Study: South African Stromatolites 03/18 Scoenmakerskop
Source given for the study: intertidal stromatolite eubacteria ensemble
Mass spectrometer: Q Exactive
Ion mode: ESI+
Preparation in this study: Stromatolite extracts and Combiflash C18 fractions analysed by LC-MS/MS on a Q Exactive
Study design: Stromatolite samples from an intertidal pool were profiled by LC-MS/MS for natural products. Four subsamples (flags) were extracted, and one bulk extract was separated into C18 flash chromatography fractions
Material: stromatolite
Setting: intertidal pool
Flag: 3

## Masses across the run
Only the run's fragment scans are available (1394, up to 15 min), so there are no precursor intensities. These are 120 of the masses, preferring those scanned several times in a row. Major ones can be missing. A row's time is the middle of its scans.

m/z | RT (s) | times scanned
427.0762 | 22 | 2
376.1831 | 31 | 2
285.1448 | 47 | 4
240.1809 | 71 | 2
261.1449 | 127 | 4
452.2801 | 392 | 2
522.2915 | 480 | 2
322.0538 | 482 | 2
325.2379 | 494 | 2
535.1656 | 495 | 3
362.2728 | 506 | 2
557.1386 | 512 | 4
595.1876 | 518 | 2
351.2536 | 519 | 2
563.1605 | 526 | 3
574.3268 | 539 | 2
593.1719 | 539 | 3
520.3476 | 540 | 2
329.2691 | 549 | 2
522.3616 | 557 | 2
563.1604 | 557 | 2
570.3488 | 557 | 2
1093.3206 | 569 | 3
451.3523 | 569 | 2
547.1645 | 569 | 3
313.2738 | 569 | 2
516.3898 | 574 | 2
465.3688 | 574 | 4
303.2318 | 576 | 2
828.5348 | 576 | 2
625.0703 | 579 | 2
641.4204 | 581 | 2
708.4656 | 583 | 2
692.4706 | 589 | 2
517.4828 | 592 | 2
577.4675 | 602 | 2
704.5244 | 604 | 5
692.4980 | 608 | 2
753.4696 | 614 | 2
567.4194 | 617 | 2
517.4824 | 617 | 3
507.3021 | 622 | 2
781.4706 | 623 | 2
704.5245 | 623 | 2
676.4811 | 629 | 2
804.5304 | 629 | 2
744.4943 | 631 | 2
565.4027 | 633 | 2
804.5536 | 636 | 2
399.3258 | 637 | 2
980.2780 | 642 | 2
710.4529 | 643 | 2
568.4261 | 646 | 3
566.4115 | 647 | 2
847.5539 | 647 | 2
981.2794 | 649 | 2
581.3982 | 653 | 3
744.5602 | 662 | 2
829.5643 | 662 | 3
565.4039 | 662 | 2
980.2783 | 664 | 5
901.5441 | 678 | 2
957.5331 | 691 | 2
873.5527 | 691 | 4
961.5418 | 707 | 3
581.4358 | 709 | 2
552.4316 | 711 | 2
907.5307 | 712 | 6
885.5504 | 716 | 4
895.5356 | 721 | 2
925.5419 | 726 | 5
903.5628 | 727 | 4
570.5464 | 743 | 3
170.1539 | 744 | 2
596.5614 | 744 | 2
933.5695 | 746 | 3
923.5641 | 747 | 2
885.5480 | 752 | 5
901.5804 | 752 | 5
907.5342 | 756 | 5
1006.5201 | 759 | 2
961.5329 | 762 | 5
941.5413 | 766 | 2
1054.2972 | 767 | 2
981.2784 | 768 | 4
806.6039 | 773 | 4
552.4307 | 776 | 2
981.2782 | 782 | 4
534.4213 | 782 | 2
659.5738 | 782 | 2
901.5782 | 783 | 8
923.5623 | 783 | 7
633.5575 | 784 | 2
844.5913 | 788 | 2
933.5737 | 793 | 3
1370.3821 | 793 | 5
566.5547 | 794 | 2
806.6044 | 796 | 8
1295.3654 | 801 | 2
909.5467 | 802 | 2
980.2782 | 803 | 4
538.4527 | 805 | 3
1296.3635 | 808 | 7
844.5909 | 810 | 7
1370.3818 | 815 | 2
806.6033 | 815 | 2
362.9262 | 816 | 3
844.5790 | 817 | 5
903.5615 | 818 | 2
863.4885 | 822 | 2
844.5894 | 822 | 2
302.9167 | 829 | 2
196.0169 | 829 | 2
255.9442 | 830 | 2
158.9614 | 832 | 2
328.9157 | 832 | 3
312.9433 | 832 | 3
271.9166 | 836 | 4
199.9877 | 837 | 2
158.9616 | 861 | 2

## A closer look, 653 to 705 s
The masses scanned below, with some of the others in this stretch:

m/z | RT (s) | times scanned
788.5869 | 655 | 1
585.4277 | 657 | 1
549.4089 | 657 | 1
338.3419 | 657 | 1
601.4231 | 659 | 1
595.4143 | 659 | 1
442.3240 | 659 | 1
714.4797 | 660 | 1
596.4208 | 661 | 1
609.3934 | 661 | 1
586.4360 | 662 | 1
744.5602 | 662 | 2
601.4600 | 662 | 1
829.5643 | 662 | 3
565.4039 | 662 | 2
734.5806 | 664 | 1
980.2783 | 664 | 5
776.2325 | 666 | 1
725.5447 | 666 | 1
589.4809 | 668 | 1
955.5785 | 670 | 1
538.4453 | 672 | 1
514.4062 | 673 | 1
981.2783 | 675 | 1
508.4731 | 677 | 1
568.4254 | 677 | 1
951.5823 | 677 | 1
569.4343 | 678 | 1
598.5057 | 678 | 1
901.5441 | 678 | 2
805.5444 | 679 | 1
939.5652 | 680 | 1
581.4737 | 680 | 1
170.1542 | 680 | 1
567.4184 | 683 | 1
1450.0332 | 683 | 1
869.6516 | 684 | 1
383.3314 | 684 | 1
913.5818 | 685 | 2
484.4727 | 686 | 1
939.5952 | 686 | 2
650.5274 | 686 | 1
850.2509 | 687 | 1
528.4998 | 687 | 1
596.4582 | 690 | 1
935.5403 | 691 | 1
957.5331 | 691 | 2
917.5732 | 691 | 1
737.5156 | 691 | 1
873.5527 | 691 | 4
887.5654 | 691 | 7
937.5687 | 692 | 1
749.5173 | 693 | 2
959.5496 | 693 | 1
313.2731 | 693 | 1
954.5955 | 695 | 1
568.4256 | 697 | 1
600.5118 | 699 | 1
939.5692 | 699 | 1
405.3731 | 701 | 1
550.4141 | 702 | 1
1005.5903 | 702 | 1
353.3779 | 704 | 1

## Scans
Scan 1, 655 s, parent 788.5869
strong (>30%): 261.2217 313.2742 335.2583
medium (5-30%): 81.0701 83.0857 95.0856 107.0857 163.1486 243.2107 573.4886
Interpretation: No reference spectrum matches. Formula: undetermined. Small ions: 163.1486 C12H19+, 107.0857 C8H11+, 95.0856 C7H11+, 83.0857 C6H11+, 81.0701 C6H9+.

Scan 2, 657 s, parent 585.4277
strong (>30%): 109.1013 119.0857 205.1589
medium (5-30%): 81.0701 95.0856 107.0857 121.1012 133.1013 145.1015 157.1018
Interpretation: The ion is C40H57O3+. (p = 0.99). Class: Prenol lipids.
Peak assignments:
81.0701 C6H9+
95.0856 C7H11+
107.0857 C8H11+
109.1013 C8H13+
119.0857 C9H11+
121.1012 C9H13+
133.1013 C10H13+
145.1015 C11H13+
157.1018 C12H13+
205.1589 C14H21O+

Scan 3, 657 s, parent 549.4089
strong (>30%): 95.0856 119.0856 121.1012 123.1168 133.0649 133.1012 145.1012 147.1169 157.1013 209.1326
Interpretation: Ion formula probably C40H53O+. (p = 0.76). Class: Prenol lipids.
Peak assignments:
95.0856 C7H11+
119.0856 C9H11+
121.1012 C9H13+
123.1168 C9H15+
133.0649 C9H9O+
133.1012 C10H13+
145.1012 C11H13+
147.1169 C11H15+
157.1013 C12H13+
209.1326 C16H17+

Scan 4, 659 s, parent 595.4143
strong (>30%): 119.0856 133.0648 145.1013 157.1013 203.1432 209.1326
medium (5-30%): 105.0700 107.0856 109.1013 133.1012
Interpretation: Ion formula probably C41H55O3+. (p = 0.58).
Peak assignments:
105.0700 C8H9+
107.0856 C8H11+
109.1013 C8H13+
119.0856 C9H11+
133.0648 C9H9O+
133.1012 C10H13+
145.1013 C11H13+
157.1013 C12H13+
203.1432 C14H19O+
209.1326 C16H17+

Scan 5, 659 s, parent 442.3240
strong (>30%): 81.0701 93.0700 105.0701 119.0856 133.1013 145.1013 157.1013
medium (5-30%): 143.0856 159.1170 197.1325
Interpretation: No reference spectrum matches. Formula: undetermined. Small ions: 159.1170 C12H15+, 157.1013 C12H13+, 145.1013 C11H13+, 143.0856 C11H11+, 133.1013 C10H13+, 119.0856 C9H11+, 105.0701 C8H9+, 93.0700 C7H9+, 81.0701 C6H9+.

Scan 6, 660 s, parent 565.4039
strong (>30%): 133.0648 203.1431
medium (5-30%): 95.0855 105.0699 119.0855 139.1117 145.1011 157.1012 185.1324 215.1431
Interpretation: Level 2: Canthaxanthin (Euglenanone) | C40H52O2 | [M+H]+ | CC(C=CC=C(C)C=CC1=C(C)C(=O)CCC1(C)C)=CC=CC=C(C)C=CC=C(C)C=CC1=C(C)C(=O)CCC1(C)C.
Peak assignments:
95.0855 C7H11+
105.0699 C8H9+
119.0855 C9H11+
133.0648 C9H9O+
139.1117 C9H15O+ (piece *C1=C(C)C(=O)CCC1(C)C)
145.1011 C11H13+
157.1012 C12H13+
185.1324 C14H17+
203.1431 C14H19O+ (piece *C=C(C)C=CC1=C(C)C(=O)CCC1(C)C)
215.1431 C15H19O+

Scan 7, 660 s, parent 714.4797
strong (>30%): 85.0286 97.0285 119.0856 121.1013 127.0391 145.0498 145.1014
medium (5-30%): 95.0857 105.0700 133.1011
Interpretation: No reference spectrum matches. Formula: undetermined. Small ions: 145.1014 C11H13+, 133.1011 C10H13+, 127.0391 C6H7O3+, 121.1013 C9H13+, 119.0856 C9H11+, 105.0700 C8H9+, 97.0285 C5H5O2+, 95.0857 C7H11+, 85.0286 C4H5O2+.

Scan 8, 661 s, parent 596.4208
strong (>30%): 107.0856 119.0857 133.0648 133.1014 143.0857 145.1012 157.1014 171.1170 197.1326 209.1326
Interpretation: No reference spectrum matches. Formula: undetermined. Small ions: 171.1170 C13H15+, 157.1014 C12H13+, 145.1012 C11H13+, 143.0857 C11H11+, 133.1014 C10H13+, 119.0857 C9H11+, 107.0856 C8H11+.

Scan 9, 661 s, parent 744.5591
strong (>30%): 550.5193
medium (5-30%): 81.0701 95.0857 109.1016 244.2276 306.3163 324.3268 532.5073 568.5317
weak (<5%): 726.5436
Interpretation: C41H78NO10+; most likely C41H77NO10 as [M+H]+. No structure assigned. (p = 0.94).
Peak assignments:
81.0701 C6H9+
95.0857 C7H11+
109.1016 C8H13+
244.2276 C14H30NO2+
306.3163 C21H40N+
324.3268 C21H42NO+
532.5073 C35H66NO2+
550.5193 C35H68NO3+
568.5317 C35H70NO4+

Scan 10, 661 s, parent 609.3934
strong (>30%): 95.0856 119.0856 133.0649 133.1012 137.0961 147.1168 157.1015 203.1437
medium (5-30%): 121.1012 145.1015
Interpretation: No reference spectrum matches. Tentative formulas, best first: C41H53O4+, score 0.76. Top candidate: [M+H]+ of C41H52O4. If C41H53O4+: peaks explained: 203.1437 C14H19O+, 157.1015 C12H13+, 147.1168 C11H15+, 145.1015 C11H13+, 137.0961 C9H13O+, 133.1012 C10H13+, 133.0649 C9H9O+, 121.1012 C9H13+, 119.0856 C9H11+, 95.0856 C7H11+.

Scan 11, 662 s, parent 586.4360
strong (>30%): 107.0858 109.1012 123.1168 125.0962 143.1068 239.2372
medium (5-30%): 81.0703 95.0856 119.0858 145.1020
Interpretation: Ion formula probably C36H61NO3P+. A better scan would help confirm this. (p = 0.66).
Peak assignments:
81.0703 C6H9+
95.0856 C7H11+
107.0858 C8H11+
109.1012 C8H13+
119.0858 C9H11+
123.1168 C9H15+
145.1020 C11H13+

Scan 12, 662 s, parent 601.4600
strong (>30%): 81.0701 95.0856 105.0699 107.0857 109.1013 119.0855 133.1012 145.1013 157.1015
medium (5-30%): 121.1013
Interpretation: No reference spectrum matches. Tentative formulas, best first: C34H66O6P+, score 0.53; C41H61O3+, score 0.12. Top candidate: [M+H]+ of C34H65O6P. If C34H66O6P+: assigned ions: 157.1015 C12H13+, 145.1013 C11H13+, 133.1012 C10H13+, 121.1013 C9H13+, 119.0855 C9H11+, 109.1013 C8H13+, 107.0857 C8H11+, 105.0699 C8H9+, 95.0856 C7H11+, 81.0701 C6H9+.

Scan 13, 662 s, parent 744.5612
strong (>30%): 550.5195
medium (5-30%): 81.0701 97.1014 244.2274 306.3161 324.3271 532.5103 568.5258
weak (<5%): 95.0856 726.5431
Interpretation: C41H78NO10+; most likely C41H77NO10 as [M+H]+. No structure assigned. (p = 0.93). Class: Sphingolipids.
Peak assignments:
81.0701 C6H9+
95.0856 C7H11+
97.1014 C7H13+
244.2274 C14H30NO2+
306.3161 C21H40N+
324.3271 C21H42NO+
532.5103 C35H66NO2+
550.5195 C35H68NO3+

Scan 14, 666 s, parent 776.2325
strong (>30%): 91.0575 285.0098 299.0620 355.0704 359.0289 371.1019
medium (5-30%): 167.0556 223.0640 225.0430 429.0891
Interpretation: Likely siloxane background ion. (p = 0.95)

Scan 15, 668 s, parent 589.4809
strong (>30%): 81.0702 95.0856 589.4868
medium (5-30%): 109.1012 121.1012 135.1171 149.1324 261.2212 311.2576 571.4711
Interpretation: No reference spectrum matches. Tentative formulas, best first: C37H65O5+, score 0.62; C35H66NaO5+, score 0.37. If C37H65O5+: peaks explained: 571.4711 C37H63O4+, 311.2576 C19H35O3+, 261.2212 C18H29O+, 149.1324 C11H17+, 135.1171 C10H15+, 121.1012 C9H13+, 109.1012 C8H13+, 95.0856 C7H11+, 81.0702 C6H9+. Neutral losses: H2O to 571.4711.

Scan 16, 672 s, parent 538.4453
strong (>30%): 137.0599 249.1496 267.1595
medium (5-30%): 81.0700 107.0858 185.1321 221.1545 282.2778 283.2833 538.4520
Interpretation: Ion formula probably C32H60NO5+. (p = 0.69).
Peak assignments:
81.0700 C6H9+
107.0858 C8H11+
137.0599 C8H9O2+
185.1321 C14H17+
221.1545 C14H21O2+
249.1496 C15H21O3+
267.1595 C15H23O4+
538.4520 C32H60NO5+ (precursor)

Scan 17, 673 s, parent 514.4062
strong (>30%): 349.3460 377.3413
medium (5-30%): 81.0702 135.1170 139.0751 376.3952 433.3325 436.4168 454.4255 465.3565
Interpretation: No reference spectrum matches. Formula: undetermined. Small ions: 135.1170 C10H15+, 81.0702 C6H9+.

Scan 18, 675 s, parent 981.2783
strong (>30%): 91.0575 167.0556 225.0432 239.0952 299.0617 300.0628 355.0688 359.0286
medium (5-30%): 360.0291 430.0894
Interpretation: Likely siloxane background ion. (p = 0.95)

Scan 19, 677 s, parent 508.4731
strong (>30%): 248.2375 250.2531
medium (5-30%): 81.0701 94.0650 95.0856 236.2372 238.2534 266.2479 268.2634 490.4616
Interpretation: [M+H]+ of Cer 32:2;O2, C32H61NO3. (p = 0.94).
Peak assignments:
81.0701 C6H9+
94.0650 C6H8N+
95.0856 C7H11+
236.2372 C16H30N+
238.2534 C16H32N+
248.2375 C17H30N+
250.2531 C17H32N+
266.2479 C17H32NO+
268.2634 C17H34NO+
490.4616 C32H60NO2+

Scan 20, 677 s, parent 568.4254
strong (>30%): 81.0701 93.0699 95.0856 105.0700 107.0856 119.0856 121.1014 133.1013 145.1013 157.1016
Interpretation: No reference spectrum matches. Formula: undetermined. Small ions: 157.1016 C12H13+, 145.1013 C11H13+, 133.1013 C10H13+, 121.1014 C9H13+, 119.0856 C9H11+, 107.0856 C8H11+, 105.0700 C8H9+, 95.0856 C7H11+, 93.0699 C7H9+, 81.0701 C6H9+.

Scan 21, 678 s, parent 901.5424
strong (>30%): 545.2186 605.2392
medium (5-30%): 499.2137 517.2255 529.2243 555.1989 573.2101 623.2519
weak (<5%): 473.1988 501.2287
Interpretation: C55H73N4O7+; most likely C55H72N4O7 as [M+H]+. No structure assigned. (p = 0.86).
Peak assignments:
473.1988 C30H25N4O2+
545.2186 C33H29N4O4+
605.2392 C35H33N4O6+
623.2519 C35H35N4O7+

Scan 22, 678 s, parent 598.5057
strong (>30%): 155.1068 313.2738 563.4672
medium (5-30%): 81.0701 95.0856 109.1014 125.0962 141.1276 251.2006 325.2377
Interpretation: Ion formula probably C35H68NO6+.
Peak assignments:
81.0701 C6H9+
95.0856 C7H11+
109.1014 C8H13+
125.0962 C8H13O+
141.1276 C9H17O+
155.1068 C9H15O2+
251.2006 C16H27O2+
313.2738 C19H37O3+
325.2377 C19H33O4+
563.4672 C35H63O5+

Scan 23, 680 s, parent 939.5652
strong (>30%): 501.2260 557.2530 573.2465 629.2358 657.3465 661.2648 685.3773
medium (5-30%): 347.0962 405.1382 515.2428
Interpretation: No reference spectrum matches. Formula: undetermined.

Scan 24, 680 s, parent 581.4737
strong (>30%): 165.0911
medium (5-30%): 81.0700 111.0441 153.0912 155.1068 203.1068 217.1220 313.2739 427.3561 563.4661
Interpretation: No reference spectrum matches. Tentative formulas, best first: C30H65N2O8+, score 0.36. Small ions: 155.1068 C9H15O2+, 111.0441 C6H7O2+, 81.0700 C6H9+.

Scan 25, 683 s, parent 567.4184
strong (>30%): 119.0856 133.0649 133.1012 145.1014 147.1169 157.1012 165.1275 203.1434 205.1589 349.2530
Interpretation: C40H55O2+; most likely C40H54O2 as [M+H]+. No structure assigned. (p = 0.91). Class: Prenol lipids.
Possible structures for C40H54O2 [M+H]+ (probability):
3'-Hydroxyechinenone, CC(C=CC=C(C)C=CC1=C(C)CC(O)CC1(C)C)=CC=CC=C(C)C=CC=C(C)C=CC1=C(C)C(=O)CCC1(C)C: 17%
4'-hydroxyechinenone, CC(C=CC=C(C)C=CC1=C(C)C(=O)CCC1(C)C)=CC=CC=C(C)C=CC=C(C)C=CC1=C(C)C(O)CCC1(C)C: 10%
CC(C=CC=C(C)C=CC1=C(C)C(=O)CCC1(C)C)=CC=CC=C(C)C=CC=C(C)C=CC1=C(C)CCC(O)C1(C)C: 4%
something else: 69%
Peak assignments:
119.0856 C9H11+
133.0649 C9H9O+
133.1012 C10H13+
145.1014 C11H13+
147.1169 C11H15+
157.1012 C12H13+
165.1275 C11H17O+
203.1434 C14H19O+
205.1589 C14H21O+
349.2530 C25H33O+

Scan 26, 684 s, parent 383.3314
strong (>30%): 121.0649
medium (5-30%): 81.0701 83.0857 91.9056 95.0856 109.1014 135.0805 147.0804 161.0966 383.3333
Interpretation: Ion formula probably C27H43O+. Another ion of the same compound would help confirm this. (p = 0.70).
Peak assignments:
81.0701 C6H9+
83.0857 C6H11+
95.0856 C7H11+
109.1014 C8H13+
121.0649 C8H9O+
135.0805 C9H11O+
147.0804 C10H11O+
161.0966 C11H13O+
383.3333 C27H43O+ (precursor)

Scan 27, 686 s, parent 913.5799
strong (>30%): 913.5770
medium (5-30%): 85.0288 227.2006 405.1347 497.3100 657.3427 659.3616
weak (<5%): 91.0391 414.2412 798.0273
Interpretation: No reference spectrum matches. Formula: undetermined. Small ions: 91.0391 C3H7O3+, 85.0288 C4H5O2+.

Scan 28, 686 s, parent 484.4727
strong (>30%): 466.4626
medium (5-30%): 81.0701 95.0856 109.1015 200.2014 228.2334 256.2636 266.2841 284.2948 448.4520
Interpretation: C30H62NO3+; most likely C30H61NO3 as [M+H]+. No structure assigned. (p = 0.98).
Peak assignments:
81.0701 C6H9+
95.0856 C7H11+
109.1015 C8H13+
200.2014 C12H26NO+
228.2334 C14H30NO+
256.2636 C16H34NO+
266.2841 C18H36N+
284.2948 C18H38NO+
448.4520 C30H58NO+
466.4626 C30H60NO2+

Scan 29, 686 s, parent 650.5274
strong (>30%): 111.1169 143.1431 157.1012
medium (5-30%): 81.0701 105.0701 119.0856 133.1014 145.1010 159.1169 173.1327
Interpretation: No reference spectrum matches. Tentative formulas, best first: C39H73NO4P+, score 0.22. Small ions: 173.1327 C13H17+, 159.1169 C12H15+, 157.1012 C12H13+, 145.1010 C11H13+, 143.1431 C9H19O+, 133.1014 C10H13+, 119.0856 C9H11+, 111.1169 C8H15+, 105.0701 C8H9+, 81.0701 C6H9+.

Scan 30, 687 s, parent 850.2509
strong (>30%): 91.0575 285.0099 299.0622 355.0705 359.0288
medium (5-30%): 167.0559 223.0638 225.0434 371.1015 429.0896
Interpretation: Likely siloxane background ion. (p = 0.95)

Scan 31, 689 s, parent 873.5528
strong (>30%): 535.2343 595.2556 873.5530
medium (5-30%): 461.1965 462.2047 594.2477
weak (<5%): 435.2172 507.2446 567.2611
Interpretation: C54H73N4O6+; most likely C54H72N4O6 as [M+H]+. No structure assigned. (p = 0.83). Class: Tetrapyrroles and derivatives.
Peak assignments:
535.2343 C32H31N4O4+
594.2477 C34H34N4O6+•
595.2556 C34H35N4O6+
873.5530 C54H73N4O6+ (precursor)

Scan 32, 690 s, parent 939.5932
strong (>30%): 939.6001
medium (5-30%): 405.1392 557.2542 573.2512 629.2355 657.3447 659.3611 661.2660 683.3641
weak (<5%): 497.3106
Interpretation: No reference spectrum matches. Formula: undetermined.

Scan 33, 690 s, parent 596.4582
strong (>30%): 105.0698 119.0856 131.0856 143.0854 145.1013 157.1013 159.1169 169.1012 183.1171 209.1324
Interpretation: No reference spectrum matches. Tentative formulas, best first: C40H58N3O+, score 0.25. Small ions: 169.1012 C13H13+, 159.1169 C12H15+, 157.1013 C12H13+, 145.1013 C11H13+, 143.0854 C11H11+, 131.0856 C10H11+, 119.0856 C9H11+, 105.0698 C8H9+.

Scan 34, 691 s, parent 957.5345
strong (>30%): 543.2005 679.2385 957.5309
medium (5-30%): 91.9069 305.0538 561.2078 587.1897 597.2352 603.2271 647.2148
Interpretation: Ion formula probably C55H74N4NaO9+. Another ion of the same compound would help confirm this. (p = 0.63).
Peak assignments:
305.0538 C15H10N2NaO4+
561.2078 C30H34NaO9+
587.1897 C32H28N4NaO6+
603.2271 C35H31N4O6+
647.2148 C34H32N4NaO8+
957.5309 C55H74N4NaO9+ (precursor)

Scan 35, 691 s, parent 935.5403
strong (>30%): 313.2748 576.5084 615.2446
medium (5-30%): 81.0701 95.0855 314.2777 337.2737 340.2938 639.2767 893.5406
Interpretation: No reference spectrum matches. Formula: undetermined. Small ions: 95.0855 C7H11+, 81.0701 C6H9+.

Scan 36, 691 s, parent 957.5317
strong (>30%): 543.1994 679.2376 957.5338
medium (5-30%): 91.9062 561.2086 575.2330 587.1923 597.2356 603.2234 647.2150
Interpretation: Ion formula probably C55H74N4NaO9+. Another ion of the same compound would help confirm this. (p = 0.55).
Peak assignments:
575.2330 C36H33NO6+•
587.1923 C32H28N4NaO6+
647.2150 C36H34NNaO9+•
957.5338 C55H74N4NaO9+ (precursor)

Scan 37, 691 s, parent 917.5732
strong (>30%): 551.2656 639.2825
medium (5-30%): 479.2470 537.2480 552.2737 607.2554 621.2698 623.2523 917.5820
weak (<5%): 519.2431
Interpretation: Ion formula probably C56H77N4O7+. (p = 0.68).
Possible structures for C56H76N4O7 [M+H]+ (probability):
C=Cc1c(C)c2cc3nc(c4c5nc(cc6[nH]c(cc1[nH]2)c(C)c6CC)C(C)=C5C(=O)OC4(OC)C(=O)OC)C(CCC(=O)OCC=C(C)CCCC(C)CCCC(C)CCCC(C)C)C3C: 8%
C=Cc1c2[nH]c(c1C)C=C1N=C(C(=C(O)C(=O)OC)C3=NC(=CC4=NC(=C2)C(C)=C4CC)C(C)=C3C(=O)OC)C(CCC(=O)OCC=C(C)CCCC(C)CCCC(C)CCCC(C)C)C1C: 6%
something else: 86%
Peak assignments:
479.2470 C35H31N2+
551.2656 C33H35N4O4+
552.2737 C35H38NO5+
607.2554 C35H35N4O6+
621.2698 C36H37N4O6+
623.2523 C35H35N4O7+
639.2825 C36H39N4O7+
917.5820 C56H77N4O7+ (precursor)

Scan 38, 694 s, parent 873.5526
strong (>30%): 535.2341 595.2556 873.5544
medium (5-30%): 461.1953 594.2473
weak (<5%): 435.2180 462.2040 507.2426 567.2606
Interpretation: C54H73N4O6+; most likely C54H72N4O6 as [M+H]+. No structure assigned. (p = 0.83).
Peak assignments:
535.2341 C32H31N4O4+
594.2473 C34H34N4O6+•
595.2556 C34H35N4O6+
873.5544 C54H73N4O6+ (precursor)

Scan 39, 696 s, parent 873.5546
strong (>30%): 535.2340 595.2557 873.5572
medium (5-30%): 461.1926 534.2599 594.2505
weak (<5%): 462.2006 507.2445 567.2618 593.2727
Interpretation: C54H73N4O6+; most likely C54H72N4O6 as [M+H]+. No structure assigned. (p = 0.83). Class: Tetrapyrroles and derivatives.
Peak assignments:
461.1926 C35H25O+
534.2599 C30H36N3O6+
535.2340 C32H31N4O4+
594.2505 C34H34N4O6+•
595.2557 C34H35N4O6+
873.5572 C54H73N4O6+ (precursor)

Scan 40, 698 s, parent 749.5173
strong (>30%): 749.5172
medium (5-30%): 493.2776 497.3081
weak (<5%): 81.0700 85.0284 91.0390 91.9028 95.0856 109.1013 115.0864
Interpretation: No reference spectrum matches. Tentative formulas, best first: C38H73N2O12+, score 0.13. Small ions: 115.0864 C5H11N2O+, 109.1013 C8H13+, 95.0856 C7H11+, 91.0390 C3H7O3+, 85.0284 C4H5O2+, 81.0700 C6H9+.

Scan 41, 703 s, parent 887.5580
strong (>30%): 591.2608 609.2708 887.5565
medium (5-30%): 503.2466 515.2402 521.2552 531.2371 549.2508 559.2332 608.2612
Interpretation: Ion formula probably C55H73N4O6+. The selected precursor is its M+2 isotope peak. (p = 0.60)

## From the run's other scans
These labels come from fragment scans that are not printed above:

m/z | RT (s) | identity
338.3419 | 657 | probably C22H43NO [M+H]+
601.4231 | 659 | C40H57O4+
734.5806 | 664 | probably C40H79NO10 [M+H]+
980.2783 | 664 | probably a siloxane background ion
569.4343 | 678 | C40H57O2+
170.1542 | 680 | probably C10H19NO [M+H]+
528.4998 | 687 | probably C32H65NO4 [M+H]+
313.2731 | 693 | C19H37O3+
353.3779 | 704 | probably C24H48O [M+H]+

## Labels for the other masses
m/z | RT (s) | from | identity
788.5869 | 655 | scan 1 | unlabelled
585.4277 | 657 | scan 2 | C40H57O3+
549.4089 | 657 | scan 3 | tentatively C40H53O+
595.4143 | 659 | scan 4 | tentatively C41H55O3+
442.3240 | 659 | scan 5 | unlabelled
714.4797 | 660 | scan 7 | unlabelled
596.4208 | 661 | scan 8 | unlabelled
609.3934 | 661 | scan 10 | unlabelled
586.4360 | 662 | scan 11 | tentatively C36H61NO3P+
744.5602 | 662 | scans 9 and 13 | probably C41H77NO10 [M+H]+
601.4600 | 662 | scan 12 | unlabelled
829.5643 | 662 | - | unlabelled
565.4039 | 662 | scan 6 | putatively Canthaxanthin (Euglenanone), C40H52O2 [M+H]+
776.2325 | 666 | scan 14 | probably a siloxane background ion
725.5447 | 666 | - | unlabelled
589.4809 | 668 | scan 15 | unlabelled
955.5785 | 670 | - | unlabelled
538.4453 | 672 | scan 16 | tentatively C32H60NO5+
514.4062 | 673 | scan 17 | unlabelled
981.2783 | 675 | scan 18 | probably a siloxane background ion
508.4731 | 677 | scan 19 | Cer 32:2;O2, C32H61NO3 [M+H]+
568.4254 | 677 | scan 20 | unlabelled
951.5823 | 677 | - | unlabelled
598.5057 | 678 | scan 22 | tentatively C35H68NO6+
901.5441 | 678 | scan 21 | probably C55H72N4O7 [M+H]+
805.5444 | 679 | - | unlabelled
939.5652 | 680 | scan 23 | unlabelled
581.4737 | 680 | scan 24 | unlabelled
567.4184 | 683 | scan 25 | probably C40H54O2 [M+H]+
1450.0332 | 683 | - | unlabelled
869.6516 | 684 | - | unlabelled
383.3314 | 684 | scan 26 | tentatively C27H43O+
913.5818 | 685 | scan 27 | unlabelled
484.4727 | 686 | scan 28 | probably C30H61NO3 [M+H]+
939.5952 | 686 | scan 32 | unlabelled
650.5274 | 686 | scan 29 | unlabelled
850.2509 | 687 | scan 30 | probably a siloxane background ion
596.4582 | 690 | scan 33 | unlabelled
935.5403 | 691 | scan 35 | unlabelled
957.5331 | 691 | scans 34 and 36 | tentatively C55H74N4NaO9+
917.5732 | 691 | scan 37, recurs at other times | tentatively C56H77N4O7+ (perhaps background, or a peak's tail)
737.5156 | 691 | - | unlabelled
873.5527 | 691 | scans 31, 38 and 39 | probably C54H72N4O6 [M+H]+
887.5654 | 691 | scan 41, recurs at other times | perhaps an isotope peak of C55H73N4O6+ (perhaps background, or a peak's tail)
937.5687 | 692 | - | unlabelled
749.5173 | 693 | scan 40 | unlabelled
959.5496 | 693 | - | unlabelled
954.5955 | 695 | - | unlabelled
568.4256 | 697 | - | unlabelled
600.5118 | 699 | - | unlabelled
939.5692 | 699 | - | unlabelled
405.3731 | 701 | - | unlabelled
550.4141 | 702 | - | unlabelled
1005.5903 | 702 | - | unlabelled